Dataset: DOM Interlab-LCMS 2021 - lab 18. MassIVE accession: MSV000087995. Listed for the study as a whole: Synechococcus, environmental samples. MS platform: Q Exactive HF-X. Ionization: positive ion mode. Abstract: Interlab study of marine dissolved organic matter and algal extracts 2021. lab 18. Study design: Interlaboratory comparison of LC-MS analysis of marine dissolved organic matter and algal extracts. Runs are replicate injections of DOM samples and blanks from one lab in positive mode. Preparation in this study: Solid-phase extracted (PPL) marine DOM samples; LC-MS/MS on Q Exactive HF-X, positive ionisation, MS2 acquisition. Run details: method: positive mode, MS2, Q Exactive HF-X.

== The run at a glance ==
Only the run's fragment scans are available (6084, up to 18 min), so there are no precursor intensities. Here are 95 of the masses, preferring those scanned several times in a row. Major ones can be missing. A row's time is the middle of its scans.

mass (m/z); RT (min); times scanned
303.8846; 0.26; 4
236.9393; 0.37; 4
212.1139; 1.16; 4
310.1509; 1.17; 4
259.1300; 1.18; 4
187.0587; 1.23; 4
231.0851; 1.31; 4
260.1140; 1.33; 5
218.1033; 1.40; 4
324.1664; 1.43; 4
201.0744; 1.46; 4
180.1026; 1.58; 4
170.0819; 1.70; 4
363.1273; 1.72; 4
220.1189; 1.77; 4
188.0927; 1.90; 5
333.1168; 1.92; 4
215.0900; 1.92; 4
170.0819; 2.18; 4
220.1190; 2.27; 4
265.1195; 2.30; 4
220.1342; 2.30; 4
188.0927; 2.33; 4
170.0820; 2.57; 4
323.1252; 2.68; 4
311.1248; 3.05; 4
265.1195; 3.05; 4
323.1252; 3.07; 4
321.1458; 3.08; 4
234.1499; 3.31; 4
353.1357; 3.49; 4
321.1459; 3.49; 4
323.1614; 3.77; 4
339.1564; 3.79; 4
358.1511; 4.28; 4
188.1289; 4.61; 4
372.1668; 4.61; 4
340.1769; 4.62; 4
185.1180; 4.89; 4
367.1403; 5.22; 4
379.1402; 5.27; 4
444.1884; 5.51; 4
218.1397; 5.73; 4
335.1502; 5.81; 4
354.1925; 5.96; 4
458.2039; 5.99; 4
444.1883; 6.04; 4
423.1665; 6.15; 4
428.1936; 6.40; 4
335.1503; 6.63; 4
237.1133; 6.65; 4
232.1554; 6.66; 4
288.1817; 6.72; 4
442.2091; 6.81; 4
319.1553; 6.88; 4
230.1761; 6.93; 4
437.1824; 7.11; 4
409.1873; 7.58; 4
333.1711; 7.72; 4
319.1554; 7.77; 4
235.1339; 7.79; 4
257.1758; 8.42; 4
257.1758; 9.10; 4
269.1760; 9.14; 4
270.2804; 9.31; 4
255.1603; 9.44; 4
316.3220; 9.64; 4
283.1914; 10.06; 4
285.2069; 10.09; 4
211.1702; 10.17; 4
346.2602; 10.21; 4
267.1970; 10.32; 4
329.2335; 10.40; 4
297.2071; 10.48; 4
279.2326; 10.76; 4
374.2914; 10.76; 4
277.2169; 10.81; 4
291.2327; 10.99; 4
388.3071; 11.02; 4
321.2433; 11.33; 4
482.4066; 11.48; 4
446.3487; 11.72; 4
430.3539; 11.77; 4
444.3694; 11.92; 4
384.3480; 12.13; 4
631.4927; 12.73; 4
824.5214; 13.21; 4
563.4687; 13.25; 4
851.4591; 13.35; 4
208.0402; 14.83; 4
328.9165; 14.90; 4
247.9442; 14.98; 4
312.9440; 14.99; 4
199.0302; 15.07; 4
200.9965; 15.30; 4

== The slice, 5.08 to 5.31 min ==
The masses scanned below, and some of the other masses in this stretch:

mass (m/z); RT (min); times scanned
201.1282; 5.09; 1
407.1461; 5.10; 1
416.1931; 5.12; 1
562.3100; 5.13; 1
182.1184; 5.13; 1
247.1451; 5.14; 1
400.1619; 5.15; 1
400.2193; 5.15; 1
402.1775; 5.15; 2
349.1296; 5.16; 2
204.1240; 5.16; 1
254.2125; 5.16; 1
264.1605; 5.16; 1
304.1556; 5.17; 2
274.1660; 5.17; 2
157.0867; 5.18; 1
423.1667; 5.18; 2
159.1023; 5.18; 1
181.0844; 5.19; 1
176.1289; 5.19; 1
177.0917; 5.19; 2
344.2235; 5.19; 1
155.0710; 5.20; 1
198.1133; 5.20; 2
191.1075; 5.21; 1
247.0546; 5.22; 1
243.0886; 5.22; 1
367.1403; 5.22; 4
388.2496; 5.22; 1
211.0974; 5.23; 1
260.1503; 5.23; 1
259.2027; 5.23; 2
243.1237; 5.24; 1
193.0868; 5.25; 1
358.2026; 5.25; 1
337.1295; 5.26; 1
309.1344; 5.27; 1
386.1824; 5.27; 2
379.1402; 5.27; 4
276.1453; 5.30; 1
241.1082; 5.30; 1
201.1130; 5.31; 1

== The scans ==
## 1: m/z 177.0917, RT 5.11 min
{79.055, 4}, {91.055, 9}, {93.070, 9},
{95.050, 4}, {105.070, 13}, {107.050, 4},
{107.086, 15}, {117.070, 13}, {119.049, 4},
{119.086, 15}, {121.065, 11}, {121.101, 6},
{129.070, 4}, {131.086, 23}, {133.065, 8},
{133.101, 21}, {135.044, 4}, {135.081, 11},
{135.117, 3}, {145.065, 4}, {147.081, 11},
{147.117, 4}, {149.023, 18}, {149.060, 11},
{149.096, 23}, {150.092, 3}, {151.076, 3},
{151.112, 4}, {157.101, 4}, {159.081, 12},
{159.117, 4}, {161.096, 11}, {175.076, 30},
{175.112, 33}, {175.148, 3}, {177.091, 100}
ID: The ion is C11H13O2+. Confidence 0.99.
Fragment ions:
- 79.055 C6H7+
- 91.055 C7H7+
- 93.070 C7H9+
- 95.050 C6H7O+
- 105.070 C8H9+
- 107.050 C7H7O+
- 107.086 C8H11+
- 117.070 C9H9+
- 119.049 C8H7O+
- 119.086 C9H11+
- 121.065 C8H9O+
- 121.101 C9H13+
- 129.070 C10H9+
- 131.086 C10H11+
- 133.065 C9H9O+
- 133.101 C10H13+
- 135.044 C8H7O2+
- 135.081 C9H11O+
- 145.065 C10H9O+
- 147.081 C10H11O+
- 149.060 C9H9O2+
- 149.096 C10H13O+
- 151.076 C9H11O2+
- 159.081 C11H11O+
- 177.091 precursor

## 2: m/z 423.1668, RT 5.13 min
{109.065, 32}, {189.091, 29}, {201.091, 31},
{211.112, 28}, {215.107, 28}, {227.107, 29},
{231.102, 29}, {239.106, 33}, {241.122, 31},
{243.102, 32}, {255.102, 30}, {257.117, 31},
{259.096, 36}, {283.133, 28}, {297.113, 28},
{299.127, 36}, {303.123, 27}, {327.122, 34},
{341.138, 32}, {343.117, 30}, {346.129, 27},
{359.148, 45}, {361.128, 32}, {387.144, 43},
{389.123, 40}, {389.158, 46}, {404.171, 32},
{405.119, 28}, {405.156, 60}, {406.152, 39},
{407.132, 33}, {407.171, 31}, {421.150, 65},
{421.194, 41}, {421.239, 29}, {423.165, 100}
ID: Ion formula probably C21H27O9+. Confidence 0.87.
Fragment ions:
- 109.065 C7H9O+
- 189.091 C12H13O2+
- 201.091 C13H13O2+
- 211.112 C15H15O+
- 215.107 C14H15O2+
- 227.107 C15H15O2+
- 231.102 C14H15O3+
- 239.106 C16H15O2+
- 241.122 C16H17O2+
- 243.102 C15H15O3+
- 255.102 C16H15O3+
- 257.117 C16H17O3+
- 283.133 C18H19O3+
- 297.113 C18H17O4+
- 299.127 C18H19O4+
- 303.123 C17H19O5+
- 327.122 C19H19O5+
- 341.138 C20H21O5+
- 343.117 C19H19O6+
- 361.128 C19H21O7+
- 387.144 C21H23O7+
- 389.123 C20H21O8+
- 405.156 C21H25O8+
- 423.165 precursor

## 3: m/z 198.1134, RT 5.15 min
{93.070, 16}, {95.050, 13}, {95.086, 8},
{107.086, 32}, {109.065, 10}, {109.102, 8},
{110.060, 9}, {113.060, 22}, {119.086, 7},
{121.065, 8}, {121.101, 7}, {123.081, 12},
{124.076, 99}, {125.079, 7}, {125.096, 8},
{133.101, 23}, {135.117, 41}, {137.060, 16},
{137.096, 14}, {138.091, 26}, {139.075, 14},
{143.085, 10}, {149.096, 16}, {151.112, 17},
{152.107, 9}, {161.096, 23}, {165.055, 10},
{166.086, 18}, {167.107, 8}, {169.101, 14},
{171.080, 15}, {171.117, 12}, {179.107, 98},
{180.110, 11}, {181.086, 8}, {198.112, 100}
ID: Likely formula C10H15NO3 ([M+H]+, ion C10H16NO3+). Confidence 0.84.
Fragment ions:
- 93.070 C7H9+
- 95.050 C6H7O+
- 95.086 C7H11+
- 107.086 C8H11+
- 109.065 C7H9O+
- 109.102 C8H13+
- 110.060 C6H8NO+
- 113.060 C6H9O2+
- 119.086 C9H11+
- 121.065 C8H9O+
- 121.101 C9H13+
- 123.081 C8H11O+
- 124.076 C7H10NO+
- 125.096 C8H13O+
- 137.060 C8H9O2+
- 137.096 C9H13O+
- 138.091 C8H12NO+
- 139.075 C8H11O2+
- 152.107 C9H14NO+
- 166.086 C9H12NO2+
- 181.086 C10H13O3+
- 198.112 precursor

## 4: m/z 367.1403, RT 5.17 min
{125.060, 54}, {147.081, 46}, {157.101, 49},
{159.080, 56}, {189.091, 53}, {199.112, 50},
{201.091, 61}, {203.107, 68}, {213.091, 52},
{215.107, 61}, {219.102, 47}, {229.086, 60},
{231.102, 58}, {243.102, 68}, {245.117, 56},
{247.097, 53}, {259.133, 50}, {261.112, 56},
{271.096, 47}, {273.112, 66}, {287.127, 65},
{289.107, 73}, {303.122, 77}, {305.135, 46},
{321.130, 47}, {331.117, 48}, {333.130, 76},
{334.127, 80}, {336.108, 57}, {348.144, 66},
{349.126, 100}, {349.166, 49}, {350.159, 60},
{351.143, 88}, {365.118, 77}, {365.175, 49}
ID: Likely formula C18H22O8 ([M+H]+, ion C18H23O8+). Confidence 0.94.
Fragment ions:
- 125.060 C7H9O2+
- 147.081 C10H11O+
- 157.101 C12H13+
- 159.080 C11H11O+
- 189.091 C12H13O2+
- 199.112 C14H15O+
- 201.091 C13H13O2+
- 203.107 C13H15O2+
- 213.091 C14H13O2+
- 215.107 C14H15O2+
- 219.102 C13H15O3+
- 229.086 C14H13O3+
- 231.102 C14H15O3+
- 243.102 C15H15O3+
- 245.117 C15H17O3+
- 247.097 C14H15O4+
- 259.133 C16H19O3+
- 261.112 C15H17O4+
- 271.096 C16H15O4+
- 273.112 C16H17O4+
- 289.107 C16H17O5+
- 331.117 C18H19O6+

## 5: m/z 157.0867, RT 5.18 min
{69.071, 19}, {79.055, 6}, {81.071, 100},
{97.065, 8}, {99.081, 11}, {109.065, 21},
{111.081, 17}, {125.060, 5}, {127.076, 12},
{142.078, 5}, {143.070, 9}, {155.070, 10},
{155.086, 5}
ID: The ion is C8H13O3+. Confidence 1.00.
Fragment ions:
- 69.071 C5H9+
- 79.055 C6H7+
- 81.071 C6H9+
- 97.065 C6H9O+
- 99.081 C6H11O+
- 109.065 C7H9O+
- 111.081 C7H11O+
- 125.060 C7H9O2+
- 127.076 C7H11O2+
- 143.070 C7H11O3+

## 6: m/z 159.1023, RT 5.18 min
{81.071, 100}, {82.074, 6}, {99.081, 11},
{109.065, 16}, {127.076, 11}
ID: Likely formula C8H14O3 ([M+H]+, ion C8H15O3+). Confidence 0.94.
Fragment ions:
- 81.071 C6H9+
- 99.081 C6H11O+
- 109.065 C7H9O+
- 127.076 C7H11O2+

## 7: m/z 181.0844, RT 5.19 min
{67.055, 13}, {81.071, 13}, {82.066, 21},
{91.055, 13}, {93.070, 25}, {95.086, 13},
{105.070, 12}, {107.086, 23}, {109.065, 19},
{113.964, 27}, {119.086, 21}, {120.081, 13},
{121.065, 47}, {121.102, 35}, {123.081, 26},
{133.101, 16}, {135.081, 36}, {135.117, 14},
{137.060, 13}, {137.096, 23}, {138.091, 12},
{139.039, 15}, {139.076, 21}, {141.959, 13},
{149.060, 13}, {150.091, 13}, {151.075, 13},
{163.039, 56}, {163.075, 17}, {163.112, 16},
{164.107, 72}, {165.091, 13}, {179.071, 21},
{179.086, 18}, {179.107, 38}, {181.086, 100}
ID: Appears at about the same time as scan 6, and the two masses fit one molecule, C8H14O3, as [M+H]+ there and [M+Na]+ here. From this scan alone: By mass alone: 133.101 C10H13+, 121.102 C9H13+, 119.086 C9H11+, 109.065 C7H9O+, 95.086 C7H11+, 81.071 C6H9+, 67.055 C5H7+. Formula: undetermined. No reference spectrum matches.

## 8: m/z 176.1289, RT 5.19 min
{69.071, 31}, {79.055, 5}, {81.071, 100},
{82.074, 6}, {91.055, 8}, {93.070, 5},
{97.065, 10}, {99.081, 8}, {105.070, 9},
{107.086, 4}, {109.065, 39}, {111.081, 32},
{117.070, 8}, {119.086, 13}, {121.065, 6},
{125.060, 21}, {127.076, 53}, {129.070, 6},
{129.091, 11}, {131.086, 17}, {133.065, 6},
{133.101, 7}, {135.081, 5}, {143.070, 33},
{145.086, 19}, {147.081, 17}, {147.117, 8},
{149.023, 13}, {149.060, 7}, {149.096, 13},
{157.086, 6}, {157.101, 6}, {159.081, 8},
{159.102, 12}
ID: Comes out with scan 6, and together they fit one molecule, C8H14O3, as [M+H]+ there and [M+NH4]+ here. The ion is then C8H18NO3+.
Fragment ions:
- 69.071 C5H9+
- 79.055 C6H7+
- 81.071 C6H9+
- 91.055 C7H7+
- 93.070 C7H9+
- 97.065 C6H9O+
- 99.081 C6H11O+
- 105.070 C8H9+
- 109.065 C7H9O+
- 111.081 C7H11O+
- 127.076 C7H11O2+
- 129.091 C7H13O2+
- 145.086 C7H13O3+
- 159.102 C8H15O3+

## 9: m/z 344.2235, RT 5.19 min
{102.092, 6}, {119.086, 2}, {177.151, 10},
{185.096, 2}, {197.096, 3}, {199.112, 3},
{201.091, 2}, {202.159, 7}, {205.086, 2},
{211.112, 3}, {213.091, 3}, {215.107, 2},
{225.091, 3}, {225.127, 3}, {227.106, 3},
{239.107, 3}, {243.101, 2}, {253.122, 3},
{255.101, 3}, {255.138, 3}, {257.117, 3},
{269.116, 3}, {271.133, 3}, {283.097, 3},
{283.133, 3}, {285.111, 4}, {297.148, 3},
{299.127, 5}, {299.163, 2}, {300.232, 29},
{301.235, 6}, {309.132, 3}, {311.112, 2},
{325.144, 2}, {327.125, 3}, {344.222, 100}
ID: Ion formula probably C21H30NO3+. Confidence 0.82.
Fragment ions:
- 102.092 C5H12NO+
- 119.086 C9H11+
- 177.151 C12H19N+•
- 185.096 C13H13O+
- 197.096 C14H13O+
- 199.112 C14H15O+
- 201.091 C13H13O2+
- 202.159 C14H20N+
- 205.086 C12H13O3+
- 211.112 C15H15O+
- 213.091 C14H13O2+
- 215.107 C14H15O2+
- 225.127 C16H17O+
- 227.106 C15H15O2+
- 255.138 C17H19O2+
- 257.117 C16H17O3+
- 271.133 C17H19O3+
- 300.232 C20H30NO+
- 344.222 precursor

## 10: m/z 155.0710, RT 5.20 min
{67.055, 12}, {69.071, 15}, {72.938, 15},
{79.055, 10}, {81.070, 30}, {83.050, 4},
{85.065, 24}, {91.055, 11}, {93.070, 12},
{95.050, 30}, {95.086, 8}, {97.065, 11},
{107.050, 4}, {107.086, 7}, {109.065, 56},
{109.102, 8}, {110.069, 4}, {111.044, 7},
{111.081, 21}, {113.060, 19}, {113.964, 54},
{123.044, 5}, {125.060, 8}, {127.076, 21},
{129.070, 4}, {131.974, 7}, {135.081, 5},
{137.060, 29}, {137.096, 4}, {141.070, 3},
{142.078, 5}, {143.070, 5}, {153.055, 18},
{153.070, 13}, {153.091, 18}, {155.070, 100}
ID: The ion is C8H11O3+. Confidence 0.99.
Fragment ions:
- 67.055 C5H7+
- 69.071 C5H9+
- 79.055 C6H7+
- 81.070 C6H9+
- 83.050 C5H7O+
- 85.065 C5H9O+
- 91.055 C7H7+
- 93.070 C7H9+
- 95.050 C6H7O+
- 97.065 C6H9O+
- 107.050 C7H7O+
- 109.065 C7H9O+
- 111.044 C6H7O2+
- 111.081 C7H11O+
- 113.060 C6H9O2+
- 123.044 C7H7O2+
- 125.060 C7H9O2+
- 127.076 C7H11O2+
- 137.060 C8H9O2+
- 155.070 precursor

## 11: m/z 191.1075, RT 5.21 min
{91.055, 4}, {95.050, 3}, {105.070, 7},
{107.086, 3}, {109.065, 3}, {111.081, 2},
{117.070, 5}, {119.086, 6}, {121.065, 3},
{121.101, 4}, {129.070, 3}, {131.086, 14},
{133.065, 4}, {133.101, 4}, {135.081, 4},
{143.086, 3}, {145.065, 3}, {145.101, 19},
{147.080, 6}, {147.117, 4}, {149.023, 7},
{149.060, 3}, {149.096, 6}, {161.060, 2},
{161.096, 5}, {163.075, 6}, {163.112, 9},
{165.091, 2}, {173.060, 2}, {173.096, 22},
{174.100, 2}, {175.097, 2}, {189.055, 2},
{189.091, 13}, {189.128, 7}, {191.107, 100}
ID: The ion is C12H15O2+. Confidence 1.00.
Fragment ions:
- 91.055 C7H7+
- 95.050 C6H7O+
- 105.070 C8H9+
- 107.086 C8H11+
- 109.065 C7H9O+
- 111.081 C7H11O+
- 117.070 C9H9+
- 119.086 C9H11+
- 121.065 C8H9O+
- 121.101 C9H13+
- 129.070 C10H9+
- 131.086 C10H11+
- 133.065 C9H9O+
- 133.101 C10H13+
- 135.081 C9H11O+
- 143.086 C11H11+
- 145.065 C10H9O+
- 145.101 C11H13+
- 147.080 C10H11O+
- 147.117 C11H15+
- 149.060 C9H9O2+
- 149.096 C10H13O+
- 161.060 C10H9O2+
- 161.096 C11H13O+
- 163.075 C10H11O2+
- 163.112 C11H15O+
- 165.091 C10H13O2+
- 173.096 C12H13O+
- 191.107 precursor

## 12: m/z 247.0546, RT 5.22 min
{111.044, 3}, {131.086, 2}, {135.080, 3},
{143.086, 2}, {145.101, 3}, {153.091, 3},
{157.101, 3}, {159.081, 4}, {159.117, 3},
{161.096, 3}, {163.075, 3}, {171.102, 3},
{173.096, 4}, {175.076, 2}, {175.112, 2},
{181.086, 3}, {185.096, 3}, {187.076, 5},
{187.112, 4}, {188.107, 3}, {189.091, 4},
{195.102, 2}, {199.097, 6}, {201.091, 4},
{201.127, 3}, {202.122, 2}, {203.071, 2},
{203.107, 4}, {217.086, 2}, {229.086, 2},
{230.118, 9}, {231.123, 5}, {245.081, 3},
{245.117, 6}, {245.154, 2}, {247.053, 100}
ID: By mass alone: 143.086 C11H11+, 131.086 C10H11+. Formula: undetermined. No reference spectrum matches.

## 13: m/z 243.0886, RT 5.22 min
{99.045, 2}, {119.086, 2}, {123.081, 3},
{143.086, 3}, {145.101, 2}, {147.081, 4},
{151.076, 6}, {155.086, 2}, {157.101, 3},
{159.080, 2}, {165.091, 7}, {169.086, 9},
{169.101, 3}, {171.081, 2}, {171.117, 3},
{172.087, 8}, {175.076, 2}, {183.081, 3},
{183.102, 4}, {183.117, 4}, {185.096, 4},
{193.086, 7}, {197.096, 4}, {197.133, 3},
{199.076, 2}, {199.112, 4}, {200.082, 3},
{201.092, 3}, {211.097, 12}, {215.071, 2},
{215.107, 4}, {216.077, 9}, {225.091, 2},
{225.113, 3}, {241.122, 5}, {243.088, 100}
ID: Ion formula probably C12H11N4O2+.

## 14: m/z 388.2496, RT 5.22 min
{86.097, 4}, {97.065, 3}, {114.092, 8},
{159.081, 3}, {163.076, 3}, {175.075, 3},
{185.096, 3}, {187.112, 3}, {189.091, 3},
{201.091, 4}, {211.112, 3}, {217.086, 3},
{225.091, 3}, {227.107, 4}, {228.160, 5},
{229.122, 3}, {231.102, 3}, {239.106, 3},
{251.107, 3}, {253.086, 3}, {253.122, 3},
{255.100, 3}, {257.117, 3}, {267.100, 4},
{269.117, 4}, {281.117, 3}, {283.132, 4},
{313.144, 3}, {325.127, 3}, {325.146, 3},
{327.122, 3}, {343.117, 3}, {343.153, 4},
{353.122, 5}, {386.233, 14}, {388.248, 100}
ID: Ion formula probably C23H34NO4+. Confidence 0.81.
Fragment ions:
- 86.097 C5H12N+
- 97.065 C6H9O+
- 114.092 C6H12NO+
- 159.081 C11H11O+
- 163.076 C10H11O2+
- 175.075 C11H11O2+
- 185.096 C13H13O+
- 187.112 C13H15O+
- 189.091 C12H13O2+
- 201.091 C13H13O2+
- 211.112 C15H15O+
- 217.086 C13H13O3+
- 227.107 C15H15O2+
- 228.160 C12H22NO3+
- 229.122 C15H17O2+
- 231.102 C14H15O3+
- 257.117 C16H17O3+
- 388.248 precursor

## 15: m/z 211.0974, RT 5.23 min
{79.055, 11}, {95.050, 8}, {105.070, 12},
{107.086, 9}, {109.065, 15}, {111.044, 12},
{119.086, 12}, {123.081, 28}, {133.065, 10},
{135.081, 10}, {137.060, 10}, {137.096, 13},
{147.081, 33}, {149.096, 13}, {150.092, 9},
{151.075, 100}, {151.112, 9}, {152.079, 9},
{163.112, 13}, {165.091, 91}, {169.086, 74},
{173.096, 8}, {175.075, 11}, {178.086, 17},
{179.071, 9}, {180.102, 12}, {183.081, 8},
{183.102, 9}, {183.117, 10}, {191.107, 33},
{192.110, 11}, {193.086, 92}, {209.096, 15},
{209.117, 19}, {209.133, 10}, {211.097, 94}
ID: The ion is C11H15O4+. Confidence 1.00.
Fragment ions:
- 79.055 C6H7+
- 95.050 C6H7O+
- 105.070 C8H9+
- 107.086 C8H11+
- 109.065 C7H9O+
- 111.044 C6H7O2+
- 119.086 C9H11+
- 123.081 C8H11O+
- 133.065 C9H9O+
- 135.081 C9H11O+
- 137.060 C8H9O2+
- 137.096 C9H13O+
- 147.081 C10H11O+
- 149.096 C10H13O+
- 151.075 C9H11O2+
- 165.091 C10H13O2+
- 169.086 C9H13O3+
- 175.075 C11H11O2+
- 179.071 C10H11O3+
- 183.102 C10H15O3+
- 193.086 C11H13O3+
- 211.097 precursor

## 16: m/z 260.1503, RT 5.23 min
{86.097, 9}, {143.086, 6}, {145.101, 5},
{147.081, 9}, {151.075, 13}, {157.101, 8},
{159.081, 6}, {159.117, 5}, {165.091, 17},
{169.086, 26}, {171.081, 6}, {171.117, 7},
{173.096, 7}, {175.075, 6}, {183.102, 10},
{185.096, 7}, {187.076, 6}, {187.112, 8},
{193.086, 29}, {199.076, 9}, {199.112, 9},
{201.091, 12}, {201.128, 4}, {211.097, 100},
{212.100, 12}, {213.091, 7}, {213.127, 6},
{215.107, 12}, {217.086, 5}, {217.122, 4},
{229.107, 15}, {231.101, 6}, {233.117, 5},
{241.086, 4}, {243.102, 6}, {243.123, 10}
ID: Likely formula C12H18O5 ([M+NH4]+, ion C12H22NO5+). Confidence 0.99.
Fragment ions:
- 143.086 C11H11+
- 145.101 C11H13+
- 147.081 C10H11O+
- 151.075 C9H11O2+
- 159.081 C11H11O+
- 165.091 C10H13O2+
- 169.086 C9H13O3+
- 171.081 C12H11O+
- 175.075 C11H11O2+
- 183.102 C10H15O3+
- 193.086 C11H13O3+
- 211.097 C11H15O4+
- 229.107 C11H17O5+
- 243.123 C12H19O5+

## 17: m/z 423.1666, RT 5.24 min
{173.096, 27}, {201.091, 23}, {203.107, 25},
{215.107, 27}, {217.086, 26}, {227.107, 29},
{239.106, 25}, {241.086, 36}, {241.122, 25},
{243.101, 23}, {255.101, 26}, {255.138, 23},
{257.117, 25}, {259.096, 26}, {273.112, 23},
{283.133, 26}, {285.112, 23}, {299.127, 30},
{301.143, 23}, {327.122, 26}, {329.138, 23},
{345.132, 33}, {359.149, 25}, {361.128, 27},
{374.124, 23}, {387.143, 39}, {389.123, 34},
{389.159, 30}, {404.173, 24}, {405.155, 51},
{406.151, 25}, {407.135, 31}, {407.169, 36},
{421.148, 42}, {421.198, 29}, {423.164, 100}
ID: Ion formula probably C21H27O9+. Confidence 0.89.
Fragment ions:
- 173.096 C12H13O+
- 201.091 C13H13O2+
- 203.107 C13H15O2+
- 215.107 C14H15O2+
- 217.086 C13H13O3+
- 227.107 C15H15O2+
- 239.106 C16H15O2+
- 241.086 C15H13O3+
- 241.122 C16H17O2+
- 243.101 C15H15O3+
- 255.101 C16H15O3+
- 255.138 C17H19O2+
- 257.117 C16H17O3+
- 259.096 C15H15O4+
- 273.112 C16H17O4+
- 283.133 C18H19O3+
- 285.112 C17H17O4+
- 299.127 C18H19O4+
- 301.143 C18H21O4+
- 327.122 C19H19O5+
- 329.138 C19H21O5+
- 359.149 C20H23O6+
- 361.128 C19H21O7+
- 387.143 C21H23O7+
- 389.123 C20H21O8+
- 405.155 C21H25O8+
- 407.135 C20H23O9+
- 423.164 precursor

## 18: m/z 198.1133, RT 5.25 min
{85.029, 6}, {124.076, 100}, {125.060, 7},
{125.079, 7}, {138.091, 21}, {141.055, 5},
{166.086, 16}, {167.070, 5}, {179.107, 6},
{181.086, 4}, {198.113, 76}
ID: The ion is C10H16NO3+. Confidence 1.00.
Fragment ions:
- 85.029 C4H5O2+
- 124.076 C7H10NO+
- 125.060 C7H9O2+
- 138.091 C8H12NO+
- 141.055 C7H9O3+
- 166.086 C9H12NO2+
- 167.070 C9H11O3+
- 181.086 C10H13O3+
- 198.113 precursor

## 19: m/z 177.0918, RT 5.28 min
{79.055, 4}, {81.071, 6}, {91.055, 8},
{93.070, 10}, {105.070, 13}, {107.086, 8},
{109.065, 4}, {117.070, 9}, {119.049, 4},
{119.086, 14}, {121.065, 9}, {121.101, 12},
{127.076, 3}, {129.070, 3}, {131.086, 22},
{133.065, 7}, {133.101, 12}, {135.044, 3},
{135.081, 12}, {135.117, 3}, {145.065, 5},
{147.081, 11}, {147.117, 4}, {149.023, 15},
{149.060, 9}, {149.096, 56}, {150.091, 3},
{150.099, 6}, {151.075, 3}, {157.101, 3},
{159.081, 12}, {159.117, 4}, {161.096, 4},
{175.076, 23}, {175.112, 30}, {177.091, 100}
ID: The ion is C11H13O2+. Confidence 0.99.
Fragment ions:
- 79.055 C6H7+
- 81.071 C6H9+
- 91.055 C7H7+
- 93.070 C7H9+
- 105.070 C8H9+
- 107.086 C8H11+
- 109.065 C7H9O+
- 117.070 C9H9+
- 119.049 C8H7O+
- 119.086 C9H11+
- 121.065 C8H9O+
- 121.101 C9H13+
- 127.076 C7H11O2+
- 129.070 C10H9+
- 131.086 C10H11+
- 133.065 C9H9O+
- 133.101 C10H13+
- 135.044 C8H7O2+
- 135.081 C9H11O+
- 145.065 C10H9O+
- 147.081 C10H11O+
- 149.060 C9H9O2+
- 149.096 C10H13O+
- 151.075 C9H11O2+
- 159.081 C11H11O+
- 177.091 precursor

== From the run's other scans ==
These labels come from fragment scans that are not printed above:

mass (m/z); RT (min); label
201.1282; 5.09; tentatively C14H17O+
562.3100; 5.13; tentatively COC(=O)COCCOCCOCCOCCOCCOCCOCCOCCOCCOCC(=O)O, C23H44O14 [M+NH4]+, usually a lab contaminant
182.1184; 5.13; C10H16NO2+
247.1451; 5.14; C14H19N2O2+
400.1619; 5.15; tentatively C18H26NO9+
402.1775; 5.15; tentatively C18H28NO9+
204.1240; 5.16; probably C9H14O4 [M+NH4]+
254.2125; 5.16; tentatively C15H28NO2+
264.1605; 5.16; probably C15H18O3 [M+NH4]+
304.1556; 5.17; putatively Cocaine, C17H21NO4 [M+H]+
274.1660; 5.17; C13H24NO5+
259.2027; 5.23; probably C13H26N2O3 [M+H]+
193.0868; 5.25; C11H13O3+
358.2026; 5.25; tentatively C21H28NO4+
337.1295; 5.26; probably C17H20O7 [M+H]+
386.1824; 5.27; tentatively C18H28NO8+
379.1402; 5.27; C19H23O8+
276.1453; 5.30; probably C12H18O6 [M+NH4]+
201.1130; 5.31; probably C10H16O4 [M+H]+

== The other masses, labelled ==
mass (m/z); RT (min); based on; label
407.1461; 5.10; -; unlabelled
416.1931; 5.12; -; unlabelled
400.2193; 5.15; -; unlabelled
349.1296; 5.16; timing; probably [M+H-H2O]+ of the molecule that gives 367.1403 (C18H22O8)
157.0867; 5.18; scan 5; C8H13O3+
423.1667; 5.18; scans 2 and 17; tentatively C21H27O9+
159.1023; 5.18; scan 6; probably C8H14O3 [M+H]+
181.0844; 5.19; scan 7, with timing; probably [M+Na]+ of the molecule that gives 159.1023 (C8H14O3)
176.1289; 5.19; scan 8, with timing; probably [M+NH4]+ of the molecule that gives 159.1023 (C8H14O3)
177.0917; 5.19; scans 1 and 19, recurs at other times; C11H13O2+ (perhaps background, or a peak's tail)
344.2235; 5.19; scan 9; tentatively C21H30NO3+
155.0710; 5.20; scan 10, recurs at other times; C8H11O3+ (perhaps background, or a peak's tail)
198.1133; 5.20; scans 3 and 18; probably C10H15NO3 [M+H]+
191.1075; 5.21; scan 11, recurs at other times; C12H15O2+ (perhaps background, or a peak's tail)
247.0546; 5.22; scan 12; unlabelled
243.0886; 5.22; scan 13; tentatively C12H11N4O2+
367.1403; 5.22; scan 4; probably C18H22O8 [M+H]+
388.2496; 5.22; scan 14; tentatively C23H34NO4+
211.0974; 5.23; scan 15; C11H15O4+
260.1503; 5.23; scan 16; probably C12H18O5 [M+NH4]+
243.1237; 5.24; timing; probably [M+H]+ of the molecule that gives 260.1503 (C12H18O5)
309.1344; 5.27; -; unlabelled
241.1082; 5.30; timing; probably [M+H-H2O]+ of the molecule that gives 276.1453 (C12H18O6)

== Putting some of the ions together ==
- At 5.18 min, 3 masses probably come from one molecule, C8H14O3: 159.1023 [M+H]+, 181.0844 [M+Na]+ and 176.1289 [M+NH4]+.
- At 5.22 min, 2 masses probably come from one molecule, C18H22O8: 367.1403 [M+H]+ and 349.1296 [M+H-H2O]+.
- At 5.23 min, 2 masses probably come from one molecule, C12H18O5: 260.1503 [M+NH4]+ and 243.1237 [M+H]+.
- At 5.30 min, 2 masses probably come from one molecule, C12H18O6: 276.1453 [M+NH4]+ and 241.1082 [M+H-H2O]+.